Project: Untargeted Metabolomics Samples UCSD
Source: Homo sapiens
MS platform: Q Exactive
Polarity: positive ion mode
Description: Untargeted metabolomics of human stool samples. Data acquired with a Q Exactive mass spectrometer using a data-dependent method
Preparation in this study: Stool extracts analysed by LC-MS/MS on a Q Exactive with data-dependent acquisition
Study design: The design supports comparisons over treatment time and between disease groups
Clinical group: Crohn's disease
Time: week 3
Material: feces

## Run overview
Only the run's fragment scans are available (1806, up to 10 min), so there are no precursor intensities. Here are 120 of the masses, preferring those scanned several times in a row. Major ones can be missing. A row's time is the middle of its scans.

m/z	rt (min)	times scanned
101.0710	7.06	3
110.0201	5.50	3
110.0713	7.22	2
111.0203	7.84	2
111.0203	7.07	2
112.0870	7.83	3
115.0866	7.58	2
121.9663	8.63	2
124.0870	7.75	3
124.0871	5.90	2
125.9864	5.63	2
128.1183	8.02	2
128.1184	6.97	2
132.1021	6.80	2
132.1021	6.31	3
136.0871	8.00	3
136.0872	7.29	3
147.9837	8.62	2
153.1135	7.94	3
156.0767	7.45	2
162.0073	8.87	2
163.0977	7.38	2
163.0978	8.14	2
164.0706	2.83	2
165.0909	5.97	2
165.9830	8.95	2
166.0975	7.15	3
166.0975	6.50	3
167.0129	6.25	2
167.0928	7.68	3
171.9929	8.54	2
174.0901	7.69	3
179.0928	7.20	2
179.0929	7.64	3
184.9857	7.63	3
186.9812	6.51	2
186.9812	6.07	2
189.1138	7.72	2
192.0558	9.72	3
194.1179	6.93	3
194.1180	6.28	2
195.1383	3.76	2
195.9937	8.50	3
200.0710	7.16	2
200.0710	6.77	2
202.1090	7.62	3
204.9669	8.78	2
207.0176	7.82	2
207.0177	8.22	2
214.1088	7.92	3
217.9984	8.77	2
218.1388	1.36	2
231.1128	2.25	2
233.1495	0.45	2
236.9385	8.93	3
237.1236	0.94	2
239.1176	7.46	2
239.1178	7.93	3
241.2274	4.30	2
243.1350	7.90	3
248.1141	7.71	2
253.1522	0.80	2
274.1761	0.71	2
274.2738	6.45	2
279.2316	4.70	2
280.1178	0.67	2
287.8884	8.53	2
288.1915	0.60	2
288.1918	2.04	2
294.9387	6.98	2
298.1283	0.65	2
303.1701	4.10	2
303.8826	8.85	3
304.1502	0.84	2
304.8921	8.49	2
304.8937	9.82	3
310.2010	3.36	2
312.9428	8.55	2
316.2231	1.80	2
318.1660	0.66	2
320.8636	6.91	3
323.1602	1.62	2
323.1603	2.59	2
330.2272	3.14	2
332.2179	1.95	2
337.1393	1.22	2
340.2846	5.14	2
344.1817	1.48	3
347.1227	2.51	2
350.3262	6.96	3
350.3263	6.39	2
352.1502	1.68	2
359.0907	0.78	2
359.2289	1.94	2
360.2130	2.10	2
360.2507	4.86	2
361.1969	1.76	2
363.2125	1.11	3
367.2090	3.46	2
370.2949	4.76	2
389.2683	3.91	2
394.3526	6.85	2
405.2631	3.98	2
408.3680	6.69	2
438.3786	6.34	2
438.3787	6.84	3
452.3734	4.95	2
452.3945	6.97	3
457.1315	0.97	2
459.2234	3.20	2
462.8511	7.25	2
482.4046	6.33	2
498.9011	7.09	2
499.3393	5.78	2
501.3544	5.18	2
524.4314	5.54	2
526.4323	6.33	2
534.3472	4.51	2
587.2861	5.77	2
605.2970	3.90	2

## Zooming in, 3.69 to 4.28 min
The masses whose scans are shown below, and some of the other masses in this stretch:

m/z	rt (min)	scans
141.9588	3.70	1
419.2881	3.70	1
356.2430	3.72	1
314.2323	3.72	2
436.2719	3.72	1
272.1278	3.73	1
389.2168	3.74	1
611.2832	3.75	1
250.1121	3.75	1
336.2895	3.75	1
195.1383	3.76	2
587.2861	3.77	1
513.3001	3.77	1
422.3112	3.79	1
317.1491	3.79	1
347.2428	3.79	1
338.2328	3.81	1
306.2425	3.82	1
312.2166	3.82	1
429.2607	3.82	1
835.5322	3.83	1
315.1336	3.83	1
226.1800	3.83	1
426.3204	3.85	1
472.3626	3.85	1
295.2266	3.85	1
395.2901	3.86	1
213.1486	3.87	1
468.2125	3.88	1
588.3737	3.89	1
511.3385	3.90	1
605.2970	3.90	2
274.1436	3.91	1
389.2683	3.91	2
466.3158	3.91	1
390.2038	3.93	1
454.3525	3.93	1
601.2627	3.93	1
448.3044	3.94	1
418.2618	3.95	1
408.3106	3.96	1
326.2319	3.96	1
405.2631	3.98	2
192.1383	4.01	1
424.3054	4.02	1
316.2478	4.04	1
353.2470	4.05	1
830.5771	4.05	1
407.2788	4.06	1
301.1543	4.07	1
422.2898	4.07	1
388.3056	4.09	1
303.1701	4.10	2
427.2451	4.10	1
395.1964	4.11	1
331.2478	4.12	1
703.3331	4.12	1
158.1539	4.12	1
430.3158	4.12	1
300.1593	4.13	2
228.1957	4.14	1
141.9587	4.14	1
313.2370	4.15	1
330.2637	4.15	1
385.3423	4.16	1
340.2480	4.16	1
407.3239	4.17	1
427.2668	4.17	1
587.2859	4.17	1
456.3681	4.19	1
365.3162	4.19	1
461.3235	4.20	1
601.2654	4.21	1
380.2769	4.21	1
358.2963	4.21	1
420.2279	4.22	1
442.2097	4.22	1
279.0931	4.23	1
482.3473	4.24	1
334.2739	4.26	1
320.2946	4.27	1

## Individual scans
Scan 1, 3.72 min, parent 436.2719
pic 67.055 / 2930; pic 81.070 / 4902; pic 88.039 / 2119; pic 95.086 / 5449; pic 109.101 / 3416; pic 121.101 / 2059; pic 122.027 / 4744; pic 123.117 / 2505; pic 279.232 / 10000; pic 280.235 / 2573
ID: Ion C21H42NO6S+, likely [M+H]+ of C21H41NO6S; structure open. Confidence 0.92. Likely class: Fatty Acyls.
Assigned peaks: m/z 279.232 C18H31O2+ | m/z 123.117 C9H15+ | m/z 122.027 C3H8NO2S+ | m/z 121.101 C9H13+ | m/z 109.101 C8H13+ | m/z 95.086 C7H11+ | m/z 88.039 C3H6NO2+ | m/z 81.070 C6H9+ | m/z 67.055 C5H7+

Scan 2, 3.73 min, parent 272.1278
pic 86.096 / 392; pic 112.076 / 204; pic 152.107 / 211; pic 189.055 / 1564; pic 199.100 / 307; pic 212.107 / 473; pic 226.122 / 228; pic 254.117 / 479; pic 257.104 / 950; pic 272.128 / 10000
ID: The ion is C16H18NO3+. Confidence 0.99.
Assigned peaks: m/z 272.128 C16H18NO3+ (precursor) | m/z 257.104 C15H15NO3+• | m/z 254.117 C16H16NO2+ | m/z 226.122 C15H16NO+ | m/z 212.107 C14H14NO+ | m/z 199.100 C13H13NO+• | m/z 189.055 C11H9O3+ | m/z 152.107 C9H14NO+ | m/z 112.076 C6H10NO+ | m/z 86.096 C5H12N+

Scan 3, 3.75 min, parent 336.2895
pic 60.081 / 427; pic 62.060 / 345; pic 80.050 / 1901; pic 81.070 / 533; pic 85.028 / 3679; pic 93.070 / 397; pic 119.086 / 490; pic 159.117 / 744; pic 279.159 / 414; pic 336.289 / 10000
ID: Ion formula probably C21H38NO2+. Confidence 0.84.
Assigned peaks: m/z 336.289 C21H38NO2+ (precursor) | m/z 159.117 C12H15+ | m/z 119.086 C9H11+ | m/z 93.070 C7H9+ | m/z 85.028 C4H5O2+ | m/z 81.070 C6H9+ | m/z 80.050 C5H6N+ | m/z 62.060 C2H8NO+ | m/z 60.081 C3H10N+

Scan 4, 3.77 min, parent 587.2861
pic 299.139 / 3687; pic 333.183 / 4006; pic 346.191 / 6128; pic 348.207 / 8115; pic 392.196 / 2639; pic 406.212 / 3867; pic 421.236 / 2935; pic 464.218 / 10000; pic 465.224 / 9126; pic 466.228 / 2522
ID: Ion C33H39N4O6+, likely [M+H]+ of C33H38N4O6; structure open. Confidence 0.98. Likely class: Tetrapyrroles and derivatives.
Assigned peaks: m/z 464.218 C26H30N3O5+ | m/z 421.236 C25H31N3O3+• | m/z 406.212 C24H28N3O3+ | m/z 392.196 C23H26N3O3+ | m/z 348.207 C22H26N3O+ | m/z 346.191 C22H24N3O+ | m/z 333.183 C21H23N3O+• | m/z 299.139 C17H19N2O3+
Ranked candidates for C33H38N4O6 [M+H]+: C=CC1=C(C)C(Cc2[nH]c(C=c3[nH]c(=CC4=NC(=O)C(C)C4=CC)c(C)c3CCC(=O)O)c(CCC(=O)O)c2C)NC1=O, p=22% | something else, p=78%

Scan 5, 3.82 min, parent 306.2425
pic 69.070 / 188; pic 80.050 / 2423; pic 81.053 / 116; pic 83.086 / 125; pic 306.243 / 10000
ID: The ion is C19H32NO2+. Confidence 1.00.
Assigned peaks: m/z 306.243 C19H32NO2+ (precursor) | m/z 83.086 C6H11+ | m/z 80.050 C5H6N+ | m/z 69.070 C5H9+

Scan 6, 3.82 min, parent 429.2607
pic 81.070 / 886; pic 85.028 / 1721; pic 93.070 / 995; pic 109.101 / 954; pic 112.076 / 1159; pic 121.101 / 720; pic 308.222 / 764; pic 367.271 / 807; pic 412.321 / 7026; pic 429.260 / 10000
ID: Ion formula probably C24H38NaO5+. A better scan would help confirm this.

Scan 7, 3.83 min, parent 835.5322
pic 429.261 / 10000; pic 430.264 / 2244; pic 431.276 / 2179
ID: Ion formula probably C48H76NaO10+. Confidence 0.85. Likely class: Steroids and steroid derivatives.
Assigned peaks: m/z 431.276 C24H40NaO5+ | m/z 429.261 C24H38NaO5+

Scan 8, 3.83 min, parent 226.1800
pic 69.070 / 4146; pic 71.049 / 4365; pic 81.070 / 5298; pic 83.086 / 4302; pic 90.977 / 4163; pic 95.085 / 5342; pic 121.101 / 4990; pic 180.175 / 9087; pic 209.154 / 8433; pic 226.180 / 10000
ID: The ion is C13H24NO2+. Confidence 0.90.
Assigned peaks: m/z 226.180 C13H24NO2+ (precursor) | m/z 209.154 C13H21O2+ | m/z 180.175 C12H22N+ | m/z 121.101 C9H13+ | m/z 95.085 C7H11+ | m/z 83.086 C6H11+ | m/z 81.070 C6H9+ | m/z 71.049 C4H7O+ | m/z 69.070 C5H9+

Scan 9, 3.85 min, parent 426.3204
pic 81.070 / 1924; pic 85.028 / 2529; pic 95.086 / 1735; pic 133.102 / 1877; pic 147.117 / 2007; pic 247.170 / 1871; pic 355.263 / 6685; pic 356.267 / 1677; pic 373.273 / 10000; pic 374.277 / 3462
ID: Likely cholic acid, CC(CCC(=O)O)C1CCC2C3C(O)CC4CC(O)CCC4(C)C3CC(O)C12C or a close isomer (C24H40O5, [M+NH4]+). Confidence 0.77. Likely class: Steroids and steroid derivatives.
Assigned peaks: m/z 373.273 C24H37O3+ | m/z 355.263 C24H35O2+ | m/z 147.117 C11H15+ | m/z 133.102 C10H13+ | m/z 95.086 C7H11+ | m/z 85.028 C4H5O2+ | m/z 81.070 C6H9+
Ranked candidates for C24H40O5 [M+NH4]+: cholic acid, CC(CCC(=O)O)C1CCC2C3C(O)CC4CC(O)CCC4(C)C3CC(O)C12C, p=11% | 3alpha,11beta,12beta-Trihydroxy-5beta-cholan-24-oic Acid, CC(CCC(=O)O)C1CCC2C3CCC4CC(O)CCC4(C)C3C(O)C(O)C12C, p=5% | 1,3,12-Trihydroxycholan-24-oic acid, CC(CCC(=O)O)C1CCC2C3CCC4CC(O)CC(O)C4(C)C3CC(O)C12C, p=5% | 3a,4b,12a-Trihydroxy-5b-cholanoic acid, CC(CCC(=O)O)C1CCC2C3CCC4C(O)C(O)CCC4(C)C3CC(O)C12C, p=4% | avicholic acid, CC(CCC(=O)O)C1C(O)CC2C3C(O)CC4CC(O)CCC4(C)C3CCC21C, p=4% | something else, p=71%

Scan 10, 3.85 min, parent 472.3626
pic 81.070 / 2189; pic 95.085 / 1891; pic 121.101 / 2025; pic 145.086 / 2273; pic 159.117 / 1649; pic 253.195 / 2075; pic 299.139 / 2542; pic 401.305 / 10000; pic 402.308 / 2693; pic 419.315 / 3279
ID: Ion C26H50NO6+, likely [M+NH4]+ of C26H46O6; structure open. Confidence 0.85. Likely class: Steroids and steroid derivatives.
Assigned peaks: m/z 419.315 C26H43O4+ | m/z 401.305 C26H41O3+ | m/z 253.195 C19H25+ | m/z 159.117 C12H15+ | m/z 145.086 C7H13O3+ | m/z 121.101 C9H13+ | m/z 95.085 C7H11+ | m/z 81.070 C6H9+
Ranked candidates for C26H46O6 [M+NH4]+: 27-Norcholestanehexol, CC(CCC(O)C(O)CO)C1CCC2C3C(O)CC4CC(O)CCC4(C)C3CC(O)C12C, p=44% | something else, p=56%

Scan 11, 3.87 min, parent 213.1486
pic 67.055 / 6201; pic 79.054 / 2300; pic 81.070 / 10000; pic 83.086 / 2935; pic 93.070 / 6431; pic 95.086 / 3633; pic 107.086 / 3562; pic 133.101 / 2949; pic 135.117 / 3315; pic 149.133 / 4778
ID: The ion is C12H21O3+. Confidence 1.00.
Assigned peaks: m/z 149.133 C11H17+ | m/z 135.117 C10H15+ | m/z 133.101 C10H13+ | m/z 107.086 C8H11+ | m/z 95.086 C7H11+ | m/z 93.070 C7H9+ | m/z 83.086 C6H11+ | m/z 81.070 C6H9+ | m/z 79.054 C6H7+ | m/z 67.055 C5H7+

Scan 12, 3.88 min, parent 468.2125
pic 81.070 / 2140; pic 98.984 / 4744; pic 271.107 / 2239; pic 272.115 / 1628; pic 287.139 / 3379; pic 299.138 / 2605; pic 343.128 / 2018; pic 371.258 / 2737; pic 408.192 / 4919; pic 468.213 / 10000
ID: Ion C25H30N3O6+, likely [M+H]+ of C25H29N3O6; structure open. Confidence 0.96. Likely class: Tetrapyrroles and derivatives.
Assigned peaks: m/z 468.213 C25H30N3O6+ (precursor) | m/z 408.192 C23H26N3O4+ | m/z 343.128 C18H19N2O5+ | m/z 299.138 C17H19N2O3+ | m/z 287.139 C16H19N2O3+ | m/z 272.115 C15H16N2O3+• | m/z 271.107 C15H15N2O3+ | m/z 81.070 C6H9+

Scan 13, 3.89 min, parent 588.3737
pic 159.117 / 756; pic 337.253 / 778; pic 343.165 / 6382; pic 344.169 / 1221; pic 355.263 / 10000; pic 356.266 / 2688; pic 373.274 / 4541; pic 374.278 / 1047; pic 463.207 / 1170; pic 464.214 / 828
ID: Ion C30H54NO10+, likely [M+NH4]+ of C30H50O10; structure open. Much of the strong signal is not assigned to this ion.

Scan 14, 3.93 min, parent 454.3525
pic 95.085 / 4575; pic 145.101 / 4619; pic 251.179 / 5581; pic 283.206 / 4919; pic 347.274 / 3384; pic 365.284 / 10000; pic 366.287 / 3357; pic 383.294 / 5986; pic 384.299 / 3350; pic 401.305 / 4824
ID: Ion C26H48NO5+, likely [M+NH4]+ of C26H44O5; structure open. Confidence 0.88. Likely class: Steroids and steroid derivatives.
Assigned peaks: m/z 401.305 C26H41O3+ | m/z 383.294 C26H39O2+ | m/z 365.284 C26H37O+ | m/z 145.101 C11H13+ | m/z 95.085 C7H11+

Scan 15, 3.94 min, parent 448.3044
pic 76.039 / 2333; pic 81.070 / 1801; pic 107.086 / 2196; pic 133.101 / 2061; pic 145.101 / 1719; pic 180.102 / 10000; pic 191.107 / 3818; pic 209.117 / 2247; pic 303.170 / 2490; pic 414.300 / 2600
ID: Tentatively glycocholic acid, CC(CCC(=O)NCC(=O)O)C1CCC2C3C(O)CC4CC(O)CCC4(C)C3CC(O)C12C or a related isomer (C26H43NO6, [M+H-H2O]+). A better scan would help confirm this. Confidence 0.52.
Assigned peaks: m/z 209.117 C12H17O3+ | m/z 191.107 C12H15O2+ | m/z 180.102 C10H14NO2+ | m/z 145.101 C11H13+ | m/z 133.101 C10H13+ | m/z 107.086 C8H11+ | m/z 81.070 C6H9+ | m/z 76.039 C2H6NO2+
Ranked candidates for C26H43NO6 [M+H-H2O]+: glycocholic acid, CC(CCC(=O)NCC(=O)O)C1CCC2C3C(O)CC4CC(O)CCC4(C)C3CC(O)C12C, p=17% | something else, p=83%

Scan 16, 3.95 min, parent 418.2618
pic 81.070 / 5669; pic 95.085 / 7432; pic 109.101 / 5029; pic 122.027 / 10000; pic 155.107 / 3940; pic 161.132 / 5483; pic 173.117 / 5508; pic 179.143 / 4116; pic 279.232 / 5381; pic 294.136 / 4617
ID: Ion C21H40NO5S+, likely [M+H]+ of C21H39NO5S; structure open. Confidence 0.84.
Assigned peaks: m/z 294.136 C12H24NO5S+ | m/z 279.232 C18H31O2+ | m/z 179.143 C12H19O+ | m/z 173.117 C9H17O3+ | m/z 161.132 C12H17+ | m/z 155.107 C9H15O2+ | m/z 122.027 C3H8NO2S+ | m/z 109.101 C8H13+ | m/z 95.085 C7H11+ | m/z 81.070 C6H9+
Ranked candidates for C21H39NO5S [M+H]+: CCCCCC(O)C(CC=CCCCCCCCC(=O)O)SCC(N)C(=O)O (in silico), p=12% | something else, p=88%

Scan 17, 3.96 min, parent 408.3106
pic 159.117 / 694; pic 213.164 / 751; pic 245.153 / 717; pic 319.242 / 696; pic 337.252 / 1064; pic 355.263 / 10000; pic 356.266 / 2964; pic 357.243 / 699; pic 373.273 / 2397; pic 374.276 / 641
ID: Tentatively 7alpha-hydroxy-3-oxo-5beta-cholan-24-oate, CC(CCC(=O)O)C1CCC2C3C(O)CC4CC(=O)CCC4(C)C3CCC12C or a related isomer (C24H38O4, [M+NH4]+). Confidence 0.68. Likely class: Steroids and steroid derivatives.
Assigned peaks: m/z 373.273 C24H37O3+ | m/z 355.263 C24H35O2+ | m/z 337.252 C24H33O+ | m/z 319.242 C24H31+ | m/z 213.164 C16H21+ | m/z 159.117 C12H15+

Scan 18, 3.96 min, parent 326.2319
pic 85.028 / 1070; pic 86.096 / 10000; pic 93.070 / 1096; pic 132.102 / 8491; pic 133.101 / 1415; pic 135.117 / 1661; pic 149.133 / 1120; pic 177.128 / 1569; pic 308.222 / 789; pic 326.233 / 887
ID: Level 3: related to FA 11:1 amide of leucine, with +CO (+27.9949 Da). 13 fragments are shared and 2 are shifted. Likely C18H31NO4, observed as [M+H]+. The link is tentative.
Assigned peaks: m/z 326.233 C18H32NO4+ (precursor) | m/z 177.128 C12H17O+ | m/z 149.133 C11H17+ | m/z 133.101 C10H13+ | m/z 132.102 C6H14NO2+ | m/z 93.070 C7H9+ | m/z 86.096 C5H12N+

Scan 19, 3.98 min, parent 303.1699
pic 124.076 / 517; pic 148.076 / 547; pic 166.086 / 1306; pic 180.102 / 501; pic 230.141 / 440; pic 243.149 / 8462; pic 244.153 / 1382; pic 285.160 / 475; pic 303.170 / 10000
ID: The ion is C17H23N2O3+. Confidence 0.99. Likely class: Tetrapyrroles and derivatives.
Assigned peaks: m/z 303.170 C17H23N2O3+ (precursor) | m/z 285.160 C17H21N2O2+ | m/z 243.149 C15H19N2O+ | m/z 180.102 C10H14NO2+ | m/z 166.086 C9H12NO2+ | m/z 148.076 C9H10NO+ | m/z 124.076 C7H10NO+

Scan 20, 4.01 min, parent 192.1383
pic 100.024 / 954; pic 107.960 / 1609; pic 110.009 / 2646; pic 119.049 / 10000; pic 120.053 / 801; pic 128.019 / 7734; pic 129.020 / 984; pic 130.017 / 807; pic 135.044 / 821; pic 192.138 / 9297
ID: The ion is C12H18NO+.

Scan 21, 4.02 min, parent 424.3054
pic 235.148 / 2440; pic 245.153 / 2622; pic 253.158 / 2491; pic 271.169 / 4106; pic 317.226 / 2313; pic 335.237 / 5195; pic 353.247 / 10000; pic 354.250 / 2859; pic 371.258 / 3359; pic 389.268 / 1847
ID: [M+NH4]+ of C24H38O5; best candidate, uncertain: 7-Ketodeoxycholic acid, CC(CCC(=O)O)C1CCC2C3C(=O)CC4CC(O)CCC4(C)C3CC(O)C12C. Confidence 0.67. Likely class: Steroids and steroid derivatives.
Assigned peaks: m/z 389.268 C24H37O4+ | m/z 371.258 C24H35O3+ | m/z 353.247 C24H33O2+ | m/z 335.237 C24H31O+
Ranked candidates for C24H38O5 [M+NH4]+: 7-Ketodeoxycholic acid, CC(CCC(=O)O)C1CCC2C3C(=O)CC4CC(O)CCC4(C)C3CC(O)C12C, p=67% | something else, p=33%

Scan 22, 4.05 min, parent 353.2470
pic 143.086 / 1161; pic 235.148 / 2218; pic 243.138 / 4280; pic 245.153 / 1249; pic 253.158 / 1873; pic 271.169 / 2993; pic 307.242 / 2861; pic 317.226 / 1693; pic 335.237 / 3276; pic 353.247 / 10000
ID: The ion is C24H33O2+. Confidence 1.00. Likely class: Steroids and steroid derivatives.
Assigned peaks: m/z 353.247 C24H33O2+ (precursor) | m/z 335.237 C24H31O+ | m/z 317.226 C24H29+ | m/z 307.242 C23H31+ | m/z 271.169 C18H23O2+ | m/z 253.158 C18H21O+ | m/z 245.153 C16H21O2+ | m/z 243.138 C16H19O2+ | m/z 235.148 C18H19+ | m/z 143.086 C11H11+

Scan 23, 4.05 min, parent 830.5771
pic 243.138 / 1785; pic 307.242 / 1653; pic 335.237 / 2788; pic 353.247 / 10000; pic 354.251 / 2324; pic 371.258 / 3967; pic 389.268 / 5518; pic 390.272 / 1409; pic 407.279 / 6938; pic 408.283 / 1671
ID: Appears at about the same time as scan 21, and together they fit one molecule, C24H38O5, as [M+NH4]+ there and [2M+NH4]+ here. Going by this scan only: Likely 3-alpha-7-beta-12-keto, CC(CCC(=O)O)C1CCC2C3C(O)CC4CC(O)CCC4(C)C3CC(=O)C12C or a close isomer (C24H38O5, [2M+NH4]+). Confidence 0.76. Likely class: Steroids and steroid derivatives. This ion alone may not settle the call.
Assigned peaks: m/z 407.279 C24H39O5+ | m/z 389.268 C24H37O4+ | m/z 371.258 C24H35O3+ | m/z 353.247 C24H33O2+ | m/z 335.237 C24H31O+ | m/z 307.242 C23H31+ | m/z 243.138 C16H19O2+

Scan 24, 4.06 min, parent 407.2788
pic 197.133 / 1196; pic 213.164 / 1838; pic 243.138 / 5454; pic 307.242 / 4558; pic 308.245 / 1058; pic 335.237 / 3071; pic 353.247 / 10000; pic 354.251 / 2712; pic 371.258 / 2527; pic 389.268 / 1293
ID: Appears at about the same time as scan 23, and the two masses fit one molecule, C24H38O5, as [2M+NH4]+ there and [M+H]+ here. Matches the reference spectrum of 3-alpha-7-beta-12-keto. Formula C24H38O5, ion [M+H]+, structure CC(CCC(=O)O)C1CCC2C3C(O)CC4CC(O)CCC4(C)C3CC(=O)C12C. Class: Steroids and steroid derivatives.
Assigned peaks: m/z 389.268 C24H37O4+ | m/z 371.258 C24H35O3+ | m/z 353.247 C24H33O2+ | m/z 335.237 C24H31O+ | m/z 307.242 C23H31+ | m/z 213.164 C16H21+ | m/z 197.133 C15H17+

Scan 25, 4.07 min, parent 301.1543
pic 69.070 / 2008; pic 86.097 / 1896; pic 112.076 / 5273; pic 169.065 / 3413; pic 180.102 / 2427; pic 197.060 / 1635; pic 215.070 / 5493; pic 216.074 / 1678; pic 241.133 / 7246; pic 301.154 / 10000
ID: Ion C17H21N2O3+, likely [M+H]+ of C17H20N2O3; structure open. A better scan would help confirm this. Confidence 0.90.
Assigned peaks: m/z 301.154 C17H21N2O3+ (precursor) | m/z 241.133 C15H17N2O+ | m/z 215.070 C13H11O3+ | m/z 197.060 C13H9O2+ | m/z 180.102 C10H14NO2+ | m/z 169.065 C12H9O+ | m/z 112.076 C6H10NO+ | m/z 86.097 C5H12N+ | m/z 69.070 C5H9+
Ranked candidates for C17H20N2O3 [M+H]+: C=CC1=C(C)C(=O)NC1=Cc1[nH]c(C)c(CCC(=O)O)c1C, p=24% | C=CC1=C(C)C(=Cc2[nH]c(C)c(CCC(=O)O)c2C)NC1=O, p=10% | something else, p=66%

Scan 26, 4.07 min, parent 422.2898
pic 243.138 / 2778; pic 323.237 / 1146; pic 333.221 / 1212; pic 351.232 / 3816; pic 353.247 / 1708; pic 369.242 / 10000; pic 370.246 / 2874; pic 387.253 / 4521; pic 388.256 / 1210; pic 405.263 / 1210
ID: Tentatively 3a-7,12-diketo-cholanic-acid, CC(CCC(=O)O)C1CCC2C3C(=O)CC4CC(O)CCC4(C)C3CC(=O)C12C or a related isomer (C24H36O5, [M+NH4]+). Confidence 0.68. Likely class: Steroids and steroid derivatives.
Assigned peaks: m/z 405.263 C24H37O5+ | m/z 387.253 C24H35O4+ | m/z 369.242 C24H33O3+ | m/z 351.232 C24H31O2+ | m/z 333.221 C24H29O+ | m/z 323.237 C23H31O+
Ranked candidates for C24H36O5 [M+NH4]+: 3a-7,12-diketo-cholanic-acid, CC(CCC(=O)O)C1CCC2C3C(=O)CC4CC(O)CCC4(C)C3CC(=O)C12C, p=45% | something else, p=55%

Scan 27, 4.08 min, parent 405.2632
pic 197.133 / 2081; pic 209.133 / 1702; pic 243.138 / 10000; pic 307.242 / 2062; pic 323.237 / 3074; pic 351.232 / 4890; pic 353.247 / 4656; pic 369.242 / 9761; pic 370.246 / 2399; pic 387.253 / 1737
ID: The ion is C24H37O5+. Confidence 1.00. Likely class: Steroids and steroid derivatives.
Assigned peaks: m/z 387.253 C24H35O4+ | m/z 369.242 C24H33O3+ | m/z 351.232 C24H31O2+ | m/z 323.237 C23H31O+ | m/z 307.242 C23H31+ | m/z 243.138 C16H19O2+ | m/z 209.133 C16H17+ | m/z 197.133 C15H17+
Ranked candidates: 7beta-hydroxy-3,12-dioxo-5beta-cholan-24-oate, CC(CCC(=O)O)C1CCC2C3C(O)CC4CC(=O)CCC4(C)C3CC(=O)C12C as [M+H]+, p=12% | CC(CCC(=O)O)C1CCC2C3C(O)CC4CC(O)CCC4(C)C3C(O)C(=O)C12C as [M+H-H2O]+, p=3% | something else, p=85%

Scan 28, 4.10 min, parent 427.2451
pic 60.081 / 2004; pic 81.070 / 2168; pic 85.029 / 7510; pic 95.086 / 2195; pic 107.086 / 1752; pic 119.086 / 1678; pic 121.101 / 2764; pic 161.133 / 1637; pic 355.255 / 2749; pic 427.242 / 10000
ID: Appears at about the same time as scan 26, and the two masses fit one molecule, C24H36O5, as [M+NH4]+ there and [M+Na]+ here. Without that clue: Fragments with one fitting formula: 161.133 C12H17+, 121.101 C9H13+, 119.086 C9H11+, 107.086 C8H11+, 95.086 C7H11+, 85.029 C4H5O2+, 81.070 C6H9+, 60.081 C3H10N+. Possible markers: 85.029 (the acylcarnitine marker). No formula scored well. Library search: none.

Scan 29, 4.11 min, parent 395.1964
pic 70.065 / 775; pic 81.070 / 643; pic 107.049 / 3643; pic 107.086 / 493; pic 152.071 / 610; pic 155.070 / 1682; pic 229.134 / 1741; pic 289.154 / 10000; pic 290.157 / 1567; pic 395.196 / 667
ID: Ion C23H27N2O4+, likely [M+H]+ of C23H26N2O4; structure open. Confidence 0.93.
Assigned peaks: m/z 395.196 C23H27N2O4+ (precursor) | m/z 289.154 C16H21N2O3+ | m/z 229.134 C14H17N2O+ | m/z 155.070 C8H11O3+ | m/z 152.071 C8H10NO2+ | m/z 107.086 C8H11+ | m/z 107.049 C7H7O+ | m/z 81.070 C6H9+ | m/z 70.065 C4H8N+

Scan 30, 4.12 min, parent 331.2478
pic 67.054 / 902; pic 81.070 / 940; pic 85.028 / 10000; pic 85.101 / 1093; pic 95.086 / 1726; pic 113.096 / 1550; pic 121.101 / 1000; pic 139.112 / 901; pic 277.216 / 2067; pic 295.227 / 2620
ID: Ion C18H35O5+, likely [M+H]+ of C18H34O5; structure open. Confidence 0.89.
Assigned peaks: m/z 295.227 C18H31O3+ | m/z 277.216 C18H29O2+ | m/z 139.112 C9H15O+ | m/z 121.101 C9H13+ | m/z 113.096 C7H13O+ | m/z 95.086 C7H11+ | m/z 85.101 C6H13+ | m/z 85.028 C4H5O2+ | m/z 81.070 C6H9+ | m/z 67.054 C5H7+

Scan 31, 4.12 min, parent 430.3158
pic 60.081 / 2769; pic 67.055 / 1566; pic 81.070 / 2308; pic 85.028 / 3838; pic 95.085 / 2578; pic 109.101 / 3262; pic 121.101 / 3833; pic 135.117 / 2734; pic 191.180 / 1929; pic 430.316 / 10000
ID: CAR 16:1;O2, C23H43NO6, [M+H]+; acylcarnitine by its class-specific fragments.
Assigned peaks: m/z 430.316 C23H44NO6+ (precursor) | m/z 191.180 C14H23+ | m/z 135.117 C10H15+ | m/z 121.101 C9H13+ | m/z 109.101 C8H13+ | m/z 95.085 C7H11+ | m/z 85.028 C4H5O2+ | m/z 81.070 C6H9+ | m/z 67.055 C5H7+ | m/z 60.081 C3H10N+

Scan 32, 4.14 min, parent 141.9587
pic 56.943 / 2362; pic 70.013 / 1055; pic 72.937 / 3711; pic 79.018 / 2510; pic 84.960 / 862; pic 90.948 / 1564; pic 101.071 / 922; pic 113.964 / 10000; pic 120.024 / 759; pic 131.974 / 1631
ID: Likely inorganic or metal-containing ion. Confidence 0.80.

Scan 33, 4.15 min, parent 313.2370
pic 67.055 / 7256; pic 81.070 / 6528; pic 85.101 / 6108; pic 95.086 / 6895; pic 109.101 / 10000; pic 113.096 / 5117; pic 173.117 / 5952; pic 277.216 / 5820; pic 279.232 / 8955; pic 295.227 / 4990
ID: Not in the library, but it fragments like FA 18:2;O offset by +15.9949 = +O. (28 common, 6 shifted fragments) Ion C18H33O4+, neutral C18H32O4. Treat the relationship as a lead only.
Assigned peaks: m/z 295.227 C18H31O3+ | m/z 277.216 C18H29O2+ | m/z 113.096 C7H13O+ | m/z 109.101 C8H13+ | m/z 95.086 C7H11+ | m/z 85.101 C6H13+ | m/z 81.070 C6H9+ | m/z 67.055 C5H7+

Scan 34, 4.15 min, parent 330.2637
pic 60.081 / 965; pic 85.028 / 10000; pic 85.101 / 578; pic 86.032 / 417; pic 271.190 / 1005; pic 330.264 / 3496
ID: Fragments are those of a acylcarnitine. Mass fits CAR 11:0, C18H35NO4, as [M+H]+.
Assigned peaks: m/z 330.264 C18H36NO4+ (precursor) | m/z 271.190 C15H27O4+ | m/z 85.101 C6H13+ | m/z 85.028 C4H5O2+ | m/z 60.081 C3H10N+

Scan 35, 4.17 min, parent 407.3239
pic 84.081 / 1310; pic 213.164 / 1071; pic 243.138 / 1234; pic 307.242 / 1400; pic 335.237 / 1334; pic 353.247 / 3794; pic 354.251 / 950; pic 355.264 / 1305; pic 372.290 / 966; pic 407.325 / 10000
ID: The ion is C22H44N2NaO3+. This ion alone may not settle the call.

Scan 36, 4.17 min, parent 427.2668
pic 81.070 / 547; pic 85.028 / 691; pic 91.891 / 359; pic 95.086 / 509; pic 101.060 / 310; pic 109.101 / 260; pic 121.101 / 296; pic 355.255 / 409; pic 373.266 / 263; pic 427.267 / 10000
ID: Fragments with one fitting formula: 121.101 C9H13+, 109.101 C8H13+, 101.060 C5H9O2+, 95.086 C7H11+, 85.028 C4H5O2+, 81.070 C6H9+. No formula scored well. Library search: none.

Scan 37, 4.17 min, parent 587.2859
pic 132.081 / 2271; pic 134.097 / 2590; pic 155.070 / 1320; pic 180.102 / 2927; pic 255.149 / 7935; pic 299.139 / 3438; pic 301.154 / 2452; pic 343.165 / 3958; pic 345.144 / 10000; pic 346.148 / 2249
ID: Ion C33H39N4O6+, likely [M+H]+ of C33H38N4O6; structure open. Confidence 0.82. Likely class: Tetrapyrroles and derivatives.
Assigned peaks: m/z 345.144 C18H21N2O5+ | m/z 343.165 C19H23N2O4+ | m/z 301.154 C17H21N2O3+ | m/z 299.139 C17H19N2O3+ | m/z 255.149 C16H19N2O+ | m/z 180.102 C10H14NO2+ | m/z 155.070 C8H11O3+ | m/z 134.097 C9H12N+ | m/z 132.081 C9H10N+

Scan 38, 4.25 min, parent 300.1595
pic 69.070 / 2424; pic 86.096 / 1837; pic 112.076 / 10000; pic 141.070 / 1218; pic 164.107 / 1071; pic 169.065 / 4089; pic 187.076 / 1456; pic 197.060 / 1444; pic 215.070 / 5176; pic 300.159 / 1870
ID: [M+H]+ of C18H21NO3; best candidate, uncertain: O=C(C=CC=CC=Cc1ccc(O)c(O)c1)N1CCCCC1. Confidence 0.56.
Assigned peaks: m/z 300.159 C18H22NO3+ (precursor) | m/z 215.070 C13H11O3+ | m/z 197.060 C13H9O2+ | m/z 187.076 C12H11O2+ | m/z 169.065 C12H9O+ | m/z 164.107 C10H14NO+ | m/z 141.070 C11H9+ | m/z 112.076 C6H10NO+ | m/z 86.096 C5H12N+ | m/z 69.070 C5H9+
Ranked candidates for C18H21NO3 [M+H]+: O=C(C=CC=CC=Cc1ccc(O)c(O)c1)N1CCCCC1, p=56% | something else, p=44%

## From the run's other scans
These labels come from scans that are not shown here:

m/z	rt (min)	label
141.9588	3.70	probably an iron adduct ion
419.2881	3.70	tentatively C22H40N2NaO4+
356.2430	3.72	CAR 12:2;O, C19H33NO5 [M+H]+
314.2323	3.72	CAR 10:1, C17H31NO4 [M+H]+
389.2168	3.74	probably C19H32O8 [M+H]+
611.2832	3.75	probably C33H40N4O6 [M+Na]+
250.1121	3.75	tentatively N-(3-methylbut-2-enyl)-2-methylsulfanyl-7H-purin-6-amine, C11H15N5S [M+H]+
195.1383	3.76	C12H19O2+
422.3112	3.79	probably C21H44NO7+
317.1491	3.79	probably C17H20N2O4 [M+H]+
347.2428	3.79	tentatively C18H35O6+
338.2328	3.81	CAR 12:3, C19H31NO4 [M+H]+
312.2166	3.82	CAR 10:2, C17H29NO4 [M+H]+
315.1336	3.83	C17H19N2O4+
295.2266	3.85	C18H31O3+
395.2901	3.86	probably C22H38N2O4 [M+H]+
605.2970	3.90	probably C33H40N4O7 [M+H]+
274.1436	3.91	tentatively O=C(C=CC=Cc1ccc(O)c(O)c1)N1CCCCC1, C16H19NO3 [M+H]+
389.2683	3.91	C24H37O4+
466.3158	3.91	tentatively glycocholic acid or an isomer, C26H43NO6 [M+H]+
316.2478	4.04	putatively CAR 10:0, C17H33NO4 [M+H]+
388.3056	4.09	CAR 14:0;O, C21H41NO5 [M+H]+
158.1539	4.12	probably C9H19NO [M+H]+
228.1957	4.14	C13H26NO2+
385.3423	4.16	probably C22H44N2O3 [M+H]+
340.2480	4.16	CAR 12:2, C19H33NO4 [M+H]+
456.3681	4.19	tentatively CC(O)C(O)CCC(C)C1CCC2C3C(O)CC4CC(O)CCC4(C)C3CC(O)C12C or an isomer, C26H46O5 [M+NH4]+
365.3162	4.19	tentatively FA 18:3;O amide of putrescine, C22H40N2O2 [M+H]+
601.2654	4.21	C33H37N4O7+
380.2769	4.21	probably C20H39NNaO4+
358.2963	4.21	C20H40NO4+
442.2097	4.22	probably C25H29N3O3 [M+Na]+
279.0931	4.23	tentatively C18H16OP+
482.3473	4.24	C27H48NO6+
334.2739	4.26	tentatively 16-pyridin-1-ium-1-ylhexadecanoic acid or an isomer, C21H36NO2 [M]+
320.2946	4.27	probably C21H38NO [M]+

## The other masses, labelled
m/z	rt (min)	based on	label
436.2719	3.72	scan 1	probably C21H41NO6S [M+H]+
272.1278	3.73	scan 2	C16H18NO3+
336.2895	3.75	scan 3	tentatively C21H38NO2+
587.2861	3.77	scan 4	probably C33H38N4O6 [M+H]+
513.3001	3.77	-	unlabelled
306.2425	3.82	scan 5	C19H32NO2+
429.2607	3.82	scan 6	tentatively C24H38NaO5+
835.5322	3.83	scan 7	tentatively C48H76NaO10+
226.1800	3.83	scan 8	C13H24NO2+
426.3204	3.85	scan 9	likely cholic acid or an isomer, C24H40O5 [M+NH4]+
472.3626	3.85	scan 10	probably C26H46O6 [M+NH4]+
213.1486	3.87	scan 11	C12H21O3+
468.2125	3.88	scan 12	probably C25H29N3O6 [M+H]+
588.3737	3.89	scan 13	probably C30H50O10 [M+NH4]+ (the spectrum may be mixed)
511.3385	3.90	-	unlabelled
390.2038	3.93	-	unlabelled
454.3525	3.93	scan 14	probably C26H44O5 [M+NH4]+
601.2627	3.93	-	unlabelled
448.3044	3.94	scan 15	tentatively glycocholic acid or an isomer, C26H43NO6 [M+H-H2O]+
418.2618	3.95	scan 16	probably C21H39NO5S [M+H]+
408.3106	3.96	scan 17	tentatively 7alpha-hydroxy-3-oxo-5beta-cholan-24-oate or an isomer, C24H38O4 [M+NH4]+
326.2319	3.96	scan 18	probably C18H31NO4 [M+H]+
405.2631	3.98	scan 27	C24H37O5+
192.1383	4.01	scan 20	probably C12H18NO+
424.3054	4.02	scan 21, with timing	tentatively 7-Ketodeoxycholic acid, C24H38O5 [M+NH4]+, though it may just be [M+NH4]+ of the molecule that gives 407.2788 (putatively 3-alpha-7-beta-12-keto)
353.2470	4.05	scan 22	C24H33O2+
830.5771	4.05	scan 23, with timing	probably [2M+NH4]+ of the molecule that gives 407.2788 (putatively 3-alpha-7-beta-12-keto)
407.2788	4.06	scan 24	putatively 3-alpha-7-beta-12-keto, C24H38O5 [M+H]+
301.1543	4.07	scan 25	probably C17H20N2O3 [M+H]+
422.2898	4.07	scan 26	tentatively 3a-7,12-diketo-cholanic-acid or an isomer, C24H36O5 [M+NH4]+
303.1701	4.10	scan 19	C17H23N2O3+
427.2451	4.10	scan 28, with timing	probably [M+Na]+ of the molecule that gives 422.2898 (tentatively 3a-7,12-diketo-cholanic-acid or an isomer)
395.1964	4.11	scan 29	probably C23H26N2O4 [M+H]+
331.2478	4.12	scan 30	probably C18H34O5 [M+H]+
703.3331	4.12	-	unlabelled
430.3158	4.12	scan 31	CAR 16:1;O2, C23H43NO6 [M+H]+
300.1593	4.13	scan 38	tentatively O=C(C=CC=CC=Cc1ccc(O)c(O)c1)N1CCCCC1, C18H21NO3 [M+H]+
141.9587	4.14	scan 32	probably an inorganic or metal-containing ion
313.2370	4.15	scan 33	C18H33O4+
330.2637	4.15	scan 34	CAR 11:0, C18H35NO4 [M+H]+
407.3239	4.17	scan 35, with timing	probably [M+Na]+ of the molecule that gives 385.3423 (C22H44N2O3)
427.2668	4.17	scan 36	unlabelled
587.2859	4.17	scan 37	probably C33H38N4O6 [M+H]+
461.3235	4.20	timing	probably [M+Na]+ of the molecule that gives 456.3681 (C26H46O5)
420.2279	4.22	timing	probably [M+H]+ of the molecule that gives 442.2097 (C25H29N3O3)

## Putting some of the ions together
- At 4.06 min, 2 masses probably come from one molecule, putatively 3-alpha-7-beta-12-keto (C24H38O5): 407.2788 [M+H]+ and 830.5771 [2M+NH4]+.
- At 4.07 min, 2 masses probably come from one molecule, tentatively 3a-7,12-diketo-cholanic-acid or an isomer (C24H36O5): 422.2898 [M+NH4]+ and 427.2451 [M+Na]+.
- At 4.16 min, 2 masses probably come from one molecule, C22H44N2O3: 385.3423 [M+H]+ and 407.3239 [M+Na]+.
- At 4.19 min, 2 masses probably come from one molecule, tentatively CC(O)C(O)CCC(C)C1CCC2C3C(O)CC4CC(O)CCC4(C)C3CC(O)C12C or an isomer (C26H46O5): 456.3681 [M+NH4]+ and 461.3235 [M+Na]+.
- At 4.22 min, 2 masses probably come from one molecule, C25H29N3O3: 442.2097 [M+Na]+ and 420.2279 [M+H]+.